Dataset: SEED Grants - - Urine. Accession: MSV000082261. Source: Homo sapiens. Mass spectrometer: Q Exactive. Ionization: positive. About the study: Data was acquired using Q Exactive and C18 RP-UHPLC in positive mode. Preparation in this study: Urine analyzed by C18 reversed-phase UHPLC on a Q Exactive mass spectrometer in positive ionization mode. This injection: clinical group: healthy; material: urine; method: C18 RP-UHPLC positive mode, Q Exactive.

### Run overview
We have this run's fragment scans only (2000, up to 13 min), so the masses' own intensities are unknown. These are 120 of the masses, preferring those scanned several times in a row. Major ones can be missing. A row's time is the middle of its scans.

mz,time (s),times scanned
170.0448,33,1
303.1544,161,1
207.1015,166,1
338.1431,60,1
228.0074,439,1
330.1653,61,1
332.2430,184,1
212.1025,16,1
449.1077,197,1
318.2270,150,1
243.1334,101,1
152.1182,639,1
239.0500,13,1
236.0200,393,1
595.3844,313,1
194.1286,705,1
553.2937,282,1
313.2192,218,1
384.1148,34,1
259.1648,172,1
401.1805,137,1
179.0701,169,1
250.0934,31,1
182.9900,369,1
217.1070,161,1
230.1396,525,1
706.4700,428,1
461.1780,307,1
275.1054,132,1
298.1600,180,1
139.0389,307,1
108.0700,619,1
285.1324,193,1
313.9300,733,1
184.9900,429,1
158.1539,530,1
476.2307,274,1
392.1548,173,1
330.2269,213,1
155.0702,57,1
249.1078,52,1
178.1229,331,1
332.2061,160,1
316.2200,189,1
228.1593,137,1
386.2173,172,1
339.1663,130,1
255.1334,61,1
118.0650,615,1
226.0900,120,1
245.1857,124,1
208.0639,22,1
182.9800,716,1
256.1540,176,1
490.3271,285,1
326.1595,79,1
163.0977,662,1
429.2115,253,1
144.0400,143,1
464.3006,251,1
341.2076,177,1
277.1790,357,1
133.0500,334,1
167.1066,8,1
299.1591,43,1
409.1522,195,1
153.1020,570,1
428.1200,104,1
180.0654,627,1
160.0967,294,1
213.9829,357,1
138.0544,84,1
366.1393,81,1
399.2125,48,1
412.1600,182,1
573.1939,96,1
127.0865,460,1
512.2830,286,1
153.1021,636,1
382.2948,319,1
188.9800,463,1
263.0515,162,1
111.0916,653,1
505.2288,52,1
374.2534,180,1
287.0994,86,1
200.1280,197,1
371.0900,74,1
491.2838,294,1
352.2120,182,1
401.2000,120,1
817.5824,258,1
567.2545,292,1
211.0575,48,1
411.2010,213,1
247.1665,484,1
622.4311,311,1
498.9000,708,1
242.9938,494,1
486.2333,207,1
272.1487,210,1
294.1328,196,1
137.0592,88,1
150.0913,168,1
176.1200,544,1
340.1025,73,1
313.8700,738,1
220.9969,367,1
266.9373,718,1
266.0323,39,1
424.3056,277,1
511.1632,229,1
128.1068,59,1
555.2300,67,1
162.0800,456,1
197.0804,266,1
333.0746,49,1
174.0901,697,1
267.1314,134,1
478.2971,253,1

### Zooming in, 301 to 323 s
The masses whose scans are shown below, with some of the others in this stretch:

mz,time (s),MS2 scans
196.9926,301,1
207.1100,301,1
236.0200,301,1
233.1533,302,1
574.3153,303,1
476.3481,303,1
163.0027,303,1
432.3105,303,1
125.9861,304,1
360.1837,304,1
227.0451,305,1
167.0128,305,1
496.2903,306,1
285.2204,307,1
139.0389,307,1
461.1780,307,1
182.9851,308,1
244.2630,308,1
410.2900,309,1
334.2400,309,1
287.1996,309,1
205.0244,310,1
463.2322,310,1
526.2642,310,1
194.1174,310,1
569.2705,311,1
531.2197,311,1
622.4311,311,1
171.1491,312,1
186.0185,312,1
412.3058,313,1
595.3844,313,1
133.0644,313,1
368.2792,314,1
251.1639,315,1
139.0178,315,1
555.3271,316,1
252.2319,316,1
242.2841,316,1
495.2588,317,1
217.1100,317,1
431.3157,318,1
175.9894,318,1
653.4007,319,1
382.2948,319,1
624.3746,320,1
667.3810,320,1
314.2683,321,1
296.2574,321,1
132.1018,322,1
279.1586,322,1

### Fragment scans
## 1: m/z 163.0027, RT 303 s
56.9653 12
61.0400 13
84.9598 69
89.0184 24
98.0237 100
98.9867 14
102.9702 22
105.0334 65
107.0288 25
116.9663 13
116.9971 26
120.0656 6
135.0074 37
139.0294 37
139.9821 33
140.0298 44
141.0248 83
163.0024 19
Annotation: Precursor loses CO to 135.0074, CH2O2 to 116.9971, CH2O2 + H2O to 98.9867. Small ions: 98.0237 C4H4NO2+.

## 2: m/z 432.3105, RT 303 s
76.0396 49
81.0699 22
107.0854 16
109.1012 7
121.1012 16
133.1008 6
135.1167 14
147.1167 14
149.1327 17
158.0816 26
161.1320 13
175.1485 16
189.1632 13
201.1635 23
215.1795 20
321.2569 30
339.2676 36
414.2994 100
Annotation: Putatively Glycoursodeoxycholic acid (C26H43NO5, [M+H-H2O]+): CC(CCC(=O)NCC(=O)O)C1CCC2C3C(O)CC4CC(O)CCC4(C)C3CCC12C.
Annotated peaks:
76.0396 C2H6NO2+
81.0699 C6H9+
107.0854 C8H11+
109.1012 C8H13+
121.1012 C9H13+
133.1008 C10H13+
135.1167 C10H15+
147.1167 C11H15+
149.1327 C11H17+
158.0816 C7H12NO3+ (piece *C(C)CCC(=O)NCC(=O)O)
161.1320 C12H17+
175.1485 C13H19+
189.1632 C14H21+
201.1635 C15H21+
215.1795 C16H23+
321.2569 C24H33+
339.2676 C24H35O+ (C2H7NO3 lost)
414.2994 C26H40NO3+ (H2O lost)

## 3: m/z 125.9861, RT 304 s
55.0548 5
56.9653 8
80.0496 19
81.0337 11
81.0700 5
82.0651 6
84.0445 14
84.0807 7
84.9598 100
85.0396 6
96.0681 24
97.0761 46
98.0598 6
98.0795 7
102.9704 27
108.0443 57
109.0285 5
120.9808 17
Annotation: Unassigned.

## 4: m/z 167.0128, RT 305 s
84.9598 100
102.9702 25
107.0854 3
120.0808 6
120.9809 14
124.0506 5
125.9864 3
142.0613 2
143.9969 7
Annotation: Reads as inorganic or metal-containing ion. (p = 0.80)

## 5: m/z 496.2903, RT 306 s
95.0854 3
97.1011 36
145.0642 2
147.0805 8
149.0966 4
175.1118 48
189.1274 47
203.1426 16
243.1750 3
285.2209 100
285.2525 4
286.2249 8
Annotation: Best ion formula, uncertain: C26H42NO8+. (p = 0.78).
Annotated peaks:
97.1011 C7H13+
147.0805 C10H11O+
175.1118 C12H15O+
189.1274 C13H17O+
203.1426 C14H19O+
285.2209 C20H29O+

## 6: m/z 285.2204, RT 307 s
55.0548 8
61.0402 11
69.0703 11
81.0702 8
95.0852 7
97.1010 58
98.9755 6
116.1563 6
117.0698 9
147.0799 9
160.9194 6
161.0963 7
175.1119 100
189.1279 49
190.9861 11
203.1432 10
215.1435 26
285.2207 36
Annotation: Best ion formula, uncertain: C20H29O+. (p = 0.90).
Annotated peaks:
55.0548 C4H7+
69.0703 C5H9+
81.0702 C6H9+
95.0852 C7H11+
97.1010 C7H13+
117.0698 C9H9+
147.0799 C10H11O+
161.0963 C11H13O+
175.1119 C12H15O+
189.1279 C13H17O+ (C7H12 lost)
203.1432 C14H19O+ (C6H10 lost)
215.1435 C15H19O+ (C5H10 lost)
285.2207 precursor

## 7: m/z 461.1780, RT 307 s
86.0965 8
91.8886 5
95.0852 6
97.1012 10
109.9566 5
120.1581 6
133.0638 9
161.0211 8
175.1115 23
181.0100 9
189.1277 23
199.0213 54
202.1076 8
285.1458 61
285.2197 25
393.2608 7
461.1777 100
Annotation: Precursor loses C6H8O6 to 285.1458. Small ions: 97.1012 C7H13+, 95.0852 C7H11+, 86.0965 C5H12N+.

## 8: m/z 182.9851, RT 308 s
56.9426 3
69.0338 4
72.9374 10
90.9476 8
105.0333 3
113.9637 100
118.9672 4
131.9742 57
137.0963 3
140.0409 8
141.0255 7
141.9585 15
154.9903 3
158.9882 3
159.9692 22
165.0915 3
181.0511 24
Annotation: Reads as inorganic or metal-containing ion. (p = 0.80)

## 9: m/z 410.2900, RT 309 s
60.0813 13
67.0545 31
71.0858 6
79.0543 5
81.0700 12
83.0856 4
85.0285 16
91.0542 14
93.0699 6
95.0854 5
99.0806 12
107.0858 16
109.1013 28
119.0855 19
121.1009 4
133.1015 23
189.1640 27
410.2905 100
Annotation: acylcarnitine; CAR 16:3;O; C23H39NO5; [M+H]+.
Annotated peaks:
60.0813 C3H10N+
67.0545 C5H7+
71.0858 C5H11+
79.0543 C6H7+
81.0700 C6H9+
83.0856 C6H11+
85.0285 C4H5O2+
91.0542 C7H7+
93.0699 C7H9+
95.0854 C7H11+
99.0806 C6H11O+
107.0858 C8H11+
109.1013 C8H13+
119.0855 C9H11+
121.1009 C9H13+
133.1015 C10H13+
189.1640 C14H21+
410.2905 precursor

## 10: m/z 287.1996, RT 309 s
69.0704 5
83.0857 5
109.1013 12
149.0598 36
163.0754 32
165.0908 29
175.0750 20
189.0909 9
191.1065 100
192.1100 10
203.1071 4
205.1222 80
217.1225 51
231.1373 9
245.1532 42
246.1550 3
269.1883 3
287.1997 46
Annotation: Composition C19H27O2+; not identified further. (p = 0.99). Likely class: Prenol lipids.
Annotated peaks:
69.0704 C5H9+
83.0857 C6H11+
109.1013 C8H13+
149.0598 C9H9O2+
163.0754 C10H11O2+
165.0908 C10H13O2+
175.0750 C11H11O2+
189.0909 C12H13O2+ (C7H14 lost)
191.1065 C12H15O2+ (C7H12 lost)
203.1071 C13H15O2+ (C6H12 lost)
205.1222 C13H17O2+ (C6H10 lost)
217.1225 C14H17O2+ (C5H10 lost)
231.1373 C15H19O2+ (C4H8 lost)
245.1532 C16H21O2+ (C3H6 lost)
287.1997 precursor

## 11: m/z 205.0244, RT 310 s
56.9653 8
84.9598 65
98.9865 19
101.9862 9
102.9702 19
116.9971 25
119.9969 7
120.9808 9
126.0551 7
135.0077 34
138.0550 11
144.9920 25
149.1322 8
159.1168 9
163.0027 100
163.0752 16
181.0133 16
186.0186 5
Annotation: Likely calcium adduct ion: CaC3H9N4O4+. (p = 0.82)

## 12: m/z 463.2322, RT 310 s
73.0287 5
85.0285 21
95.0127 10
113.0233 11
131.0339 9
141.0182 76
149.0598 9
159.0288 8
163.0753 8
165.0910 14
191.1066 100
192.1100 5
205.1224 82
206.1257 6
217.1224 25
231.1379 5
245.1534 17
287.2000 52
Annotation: Composition C25H35O8+; not identified further. (p = 0.98).
Annotated peaks:
73.0287 C3H5O2+
85.0285 C4H5O2+
95.0127 C5H3O2+
113.0233 C5H5O3+
131.0339 C5H7O4+
141.0182 C6H5O4+
149.0598 C9H9O2+
159.0288 C6H7O5+
163.0753 C10H11O2+
165.0910 C10H13O2+
191.1066 C12H15O2+
205.1224 C13H17O2+
217.1224 C14H17O2+
231.1379 C15H19O2+
245.1534 C16H21O2+
287.2000 C19H27O2+

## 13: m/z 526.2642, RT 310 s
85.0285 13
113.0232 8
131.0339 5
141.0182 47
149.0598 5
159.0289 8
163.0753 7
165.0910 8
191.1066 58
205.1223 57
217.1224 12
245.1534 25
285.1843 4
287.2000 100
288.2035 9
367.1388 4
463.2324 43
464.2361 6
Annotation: C26H40NO10+; most likely C26H36O10 as [M+NH4]+. No structure assigned. (p = 0.88). Likely class: Prenol lipids.
Annotated peaks:
85.0285 C4H5O2+
113.0232 C5H5O3+
131.0339 C5H7O4+
141.0182 C6H5O4+
149.0598 C9H9O2+
159.0289 C6H7O5+
163.0753 C10H11O2+
165.0910 C10H13O2+
191.1066 C12H15O2+
205.1223 C13H17O2+
217.1224 C14H17O2+
245.1534 C16H21O2+
287.2000 C19H27O2+
367.1388 C18H23O8+
463.2324 C25H35O8+ (CH5NO2 lost)

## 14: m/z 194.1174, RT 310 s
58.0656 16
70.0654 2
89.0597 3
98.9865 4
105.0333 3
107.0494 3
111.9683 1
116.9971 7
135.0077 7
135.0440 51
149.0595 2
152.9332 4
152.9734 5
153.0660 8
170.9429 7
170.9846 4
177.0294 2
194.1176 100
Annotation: C11H16NO2+; most likely C11H15NO2 as [M+H]+. No structure assigned. (p = 0.83).
Annotated peaks:
58.0656 C3H8N+
105.0333 C7H5O+ (C4H11NO lost)
107.0494 C7H7O+ (C4H9NO lost)
135.0440 C8H7O2+ (C3H9N lost)
149.0595 C9H9O2+ (C2H7N lost)
194.1176 precursor

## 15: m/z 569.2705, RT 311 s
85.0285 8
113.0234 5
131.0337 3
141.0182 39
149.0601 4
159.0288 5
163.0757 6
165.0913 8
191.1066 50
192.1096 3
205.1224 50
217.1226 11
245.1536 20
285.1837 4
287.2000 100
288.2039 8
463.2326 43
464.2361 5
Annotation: Small ions: 165.0913 C10H13O2+, 159.0288 C6H7O5+, 85.0285 C4H5O2+. Ranked ion formulas (unconfirmed): C27H41N2O11+ 0.25.

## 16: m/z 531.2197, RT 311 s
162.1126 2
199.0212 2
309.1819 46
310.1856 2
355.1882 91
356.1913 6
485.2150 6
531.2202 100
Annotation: Elutes with scan 13, and the two masses fit one molecule, C26H36O10, as [M+NH4]+ there and [M+Na]+ here. That would make the ion C26H36NaO10+.
Annotated peaks:
309.1819 C19H26NaO2+
355.1882 C20H28NaO4+
485.2150 C25H34NaO8+ (CH2O2 lost)
531.2202 precursor

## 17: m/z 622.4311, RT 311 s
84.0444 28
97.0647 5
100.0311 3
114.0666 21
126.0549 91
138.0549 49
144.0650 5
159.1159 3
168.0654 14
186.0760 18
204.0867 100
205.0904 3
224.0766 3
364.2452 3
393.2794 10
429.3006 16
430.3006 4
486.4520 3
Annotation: C35H60NO8+; most likely C35H59NO8 as [M+H]+. No structure assigned. (p = 0.84). Likely class: Steroids and steroid derivatives.
Annotated peaks:
84.0444 C4H6NO+
97.0647 C6H9O+
126.0549 C6H8NO2+
138.0549 C7H8NO2+
144.0650 C6H10NO3+
168.0654 C8H10NO3+
186.0760 C8H12NO4+
204.0867 C8H14NO5+
429.3006 C27H41O4+

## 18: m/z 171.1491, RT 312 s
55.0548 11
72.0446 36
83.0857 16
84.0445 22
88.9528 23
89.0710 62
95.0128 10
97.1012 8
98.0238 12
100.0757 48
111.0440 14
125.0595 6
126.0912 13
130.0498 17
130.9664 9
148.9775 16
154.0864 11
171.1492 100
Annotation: [M+H]+ of C9H18N2O; a weak lead is 3-Cyclohexyl-1,1-dimethylurea, CN(C)C(=O)NC1CCCCC1 or something close to it. (p = 0.54).
Annotated peaks:
55.0548 C4H7+
72.0446 C3H6NO+ (C6H13N lost)
83.0857 C6H11+ (C3H8N2O lost)
84.0445 C4H6NO+ (C5H13N lost)
89.0710 C3H9N2O+ (C6H10 lost)
97.1012 C7H13+ (C2H6N2O lost)
100.0757 C5H10NO+ (C4H9N lost)
126.0912 C7H12NO+ (C2H7N lost)
171.1492 precursor
Structure candidates for C9H18N2O [M+H]+, most likely first:
3-Cyclohexyl-1,1-dimethylurea, CN(C)C(=O)NC1CCCCC1, p=43%
none of these, p=57%

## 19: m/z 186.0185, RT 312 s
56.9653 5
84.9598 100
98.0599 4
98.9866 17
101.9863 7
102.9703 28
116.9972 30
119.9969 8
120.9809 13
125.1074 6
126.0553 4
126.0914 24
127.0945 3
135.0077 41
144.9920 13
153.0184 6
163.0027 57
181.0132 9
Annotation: Unassigned.

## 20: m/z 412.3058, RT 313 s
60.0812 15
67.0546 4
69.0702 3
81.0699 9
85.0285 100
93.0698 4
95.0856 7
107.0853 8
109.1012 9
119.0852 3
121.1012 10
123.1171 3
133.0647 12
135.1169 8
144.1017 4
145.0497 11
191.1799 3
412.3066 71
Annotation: Fragments are those of a acylcarnitine. Mass fits CAR 16:2;O, C23H41NO5, as [M+H]+.
Annotated peaks:
60.0812 C3H10N+
67.0546 C5H7+
81.0699 C6H9+
85.0285 C4H5O2+
95.0856 C7H11+
107.0853 C8H11+
109.1012 C8H13+
121.1012 C9H13+
133.0647 C9H9O+
135.1169 C10H15+
145.0497 C6H9O4+
412.3066 precursor

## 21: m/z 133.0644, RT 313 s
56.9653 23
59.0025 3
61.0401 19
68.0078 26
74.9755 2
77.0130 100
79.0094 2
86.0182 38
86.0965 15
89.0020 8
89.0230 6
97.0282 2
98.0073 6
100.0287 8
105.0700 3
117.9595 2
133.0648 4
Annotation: Small ions: 86.0965 C5H12N+.

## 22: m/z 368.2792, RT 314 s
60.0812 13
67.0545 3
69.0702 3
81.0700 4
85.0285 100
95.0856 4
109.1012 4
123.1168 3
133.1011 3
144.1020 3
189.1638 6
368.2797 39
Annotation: acylcarnitine; CAR 14:2; C21H37NO4; [M+H]+.
Annotated peaks:
60.0812 C3H10N+
81.0700 C6H9+
85.0285 C4H5O2+
189.1638 C14H21+
368.2797 precursor

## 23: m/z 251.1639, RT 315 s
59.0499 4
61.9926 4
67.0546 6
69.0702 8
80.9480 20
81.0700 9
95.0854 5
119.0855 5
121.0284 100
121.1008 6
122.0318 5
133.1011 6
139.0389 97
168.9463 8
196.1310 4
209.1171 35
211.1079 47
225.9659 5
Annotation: C15H23O3+; most likely C15H22O3 as [M+H]+. No structure assigned. (p = 0.97). Likely class: Benzene and substituted derivatives.
Annotated peaks:
59.0499 C3H7O+
67.0546 C5H7+
69.0702 C5H9+
81.0700 C6H9+
95.0854 C7H11+
119.0855 C9H11+
121.0284 C7H5O2+
121.1008 C9H13+
133.1011 C10H13+
139.0389 C7H7O3+
209.1171 C12H17O3+ (C3H6 lost)
Structure candidates for C15H22O3 [M+H]+, most likely first:
2-Ethylhexyl salicylate, CCCCC(CC)COC(=O)c1ccccc1O, p=17%
Octylparaben, CCCCCCCCOC(=O)c1ccc(O)cc1, p=4%
propan-2-yl 4-pentoxybenzoate, CCCCCOc1ccc(C(=O)OC(C)C)cc1, p=3%
none of these, p=76%

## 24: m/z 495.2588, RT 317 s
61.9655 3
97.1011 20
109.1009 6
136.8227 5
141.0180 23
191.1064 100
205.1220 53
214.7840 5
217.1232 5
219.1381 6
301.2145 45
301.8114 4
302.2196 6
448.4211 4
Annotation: Small ions: 109.1009 C8H13+, 97.1011 C7H13+.

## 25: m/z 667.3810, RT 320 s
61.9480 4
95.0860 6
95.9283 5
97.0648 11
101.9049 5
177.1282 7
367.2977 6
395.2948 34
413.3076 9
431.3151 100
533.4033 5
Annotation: Small ions: 97.0648 C6H9O+, 95.0860 C7H11+.

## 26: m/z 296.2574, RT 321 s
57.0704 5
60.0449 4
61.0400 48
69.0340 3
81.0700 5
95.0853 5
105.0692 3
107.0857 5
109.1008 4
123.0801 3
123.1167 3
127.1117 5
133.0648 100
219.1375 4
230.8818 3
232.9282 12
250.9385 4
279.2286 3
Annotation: Best ion formula, uncertain: C18H34NO2+. Another ion of the same compound would help confirm this. (p = 0.80).
Annotated peaks:
57.0704 C4H9+
60.0449 C2H6NO+
81.0700 C6H9+
95.0853 C7H11+
107.0857 C8H11+
127.1117 C8H15O+
133.0648 C9H9O+

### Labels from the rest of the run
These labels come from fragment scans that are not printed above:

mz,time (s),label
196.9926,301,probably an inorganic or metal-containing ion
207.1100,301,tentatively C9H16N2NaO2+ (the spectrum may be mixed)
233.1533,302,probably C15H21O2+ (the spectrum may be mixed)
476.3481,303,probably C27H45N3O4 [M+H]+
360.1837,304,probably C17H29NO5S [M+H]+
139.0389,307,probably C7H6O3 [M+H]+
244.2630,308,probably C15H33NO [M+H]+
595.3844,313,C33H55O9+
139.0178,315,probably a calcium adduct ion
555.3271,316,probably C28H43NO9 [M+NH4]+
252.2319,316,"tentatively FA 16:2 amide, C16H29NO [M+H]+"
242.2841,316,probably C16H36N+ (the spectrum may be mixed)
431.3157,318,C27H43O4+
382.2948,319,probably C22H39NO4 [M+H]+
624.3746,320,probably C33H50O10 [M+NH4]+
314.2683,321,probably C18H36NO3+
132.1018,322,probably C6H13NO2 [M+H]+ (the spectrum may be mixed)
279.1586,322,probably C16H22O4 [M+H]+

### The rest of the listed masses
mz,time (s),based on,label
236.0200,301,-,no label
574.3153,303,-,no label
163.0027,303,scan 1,no label
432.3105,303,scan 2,"putatively Glycoursodeoxycholic acid, C26H43NO5 [M+H-H2O]+"
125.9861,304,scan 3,no label
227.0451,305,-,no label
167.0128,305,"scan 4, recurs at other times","probably an inorganic or metal-containing ion (perhaps background, or a peak's tail)"
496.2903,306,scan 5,tentatively C26H42NO8+
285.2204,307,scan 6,tentatively C20H29O+
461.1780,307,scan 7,no label
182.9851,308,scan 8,probably an inorganic or metal-containing ion
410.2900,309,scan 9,"CAR 16:3;O, C23H39NO5 [M+H]+"
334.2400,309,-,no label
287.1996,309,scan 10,C19H27O2+
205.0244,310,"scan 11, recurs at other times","probably a calcium adduct ion (perhaps background, or a peak's tail)"
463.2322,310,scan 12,C25H35O8+
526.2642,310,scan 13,probably C26H36O10 [M+NH4]+
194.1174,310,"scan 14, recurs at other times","probably C11H15NO2 [M+H]+ (perhaps background, or a peak's tail)"
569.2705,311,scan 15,no label
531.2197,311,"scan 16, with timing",probably [M+Na]+ of the molecule that gives 526.2642 (C26H36O10)
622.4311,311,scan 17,probably C35H59NO8 [M+H]+
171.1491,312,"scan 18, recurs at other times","tentatively 3-Cyclohexyl-1,1-dimethylurea or an isomer, C9H18N2O [M+H]+ (perhaps background, or a peak's tail)"
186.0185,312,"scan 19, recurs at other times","no label (perhaps background, or a peak's tail)"
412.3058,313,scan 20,"CAR 16:2;O, C23H41NO5 [M+H]+"
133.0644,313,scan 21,no label
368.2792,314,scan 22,"CAR 14:2, C21H37NO4 [M+H]+"
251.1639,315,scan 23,probably C15H22O3 [M+H]+
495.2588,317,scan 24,no label
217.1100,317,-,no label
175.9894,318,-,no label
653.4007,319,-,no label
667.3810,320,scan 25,no label
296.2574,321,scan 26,tentatively C18H34NO2+

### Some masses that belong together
- At 310 s, 2 masses probably come from one molecule, C26H36O10: 526.2642 [M+NH4]+ and 531.2197 [M+Na]+.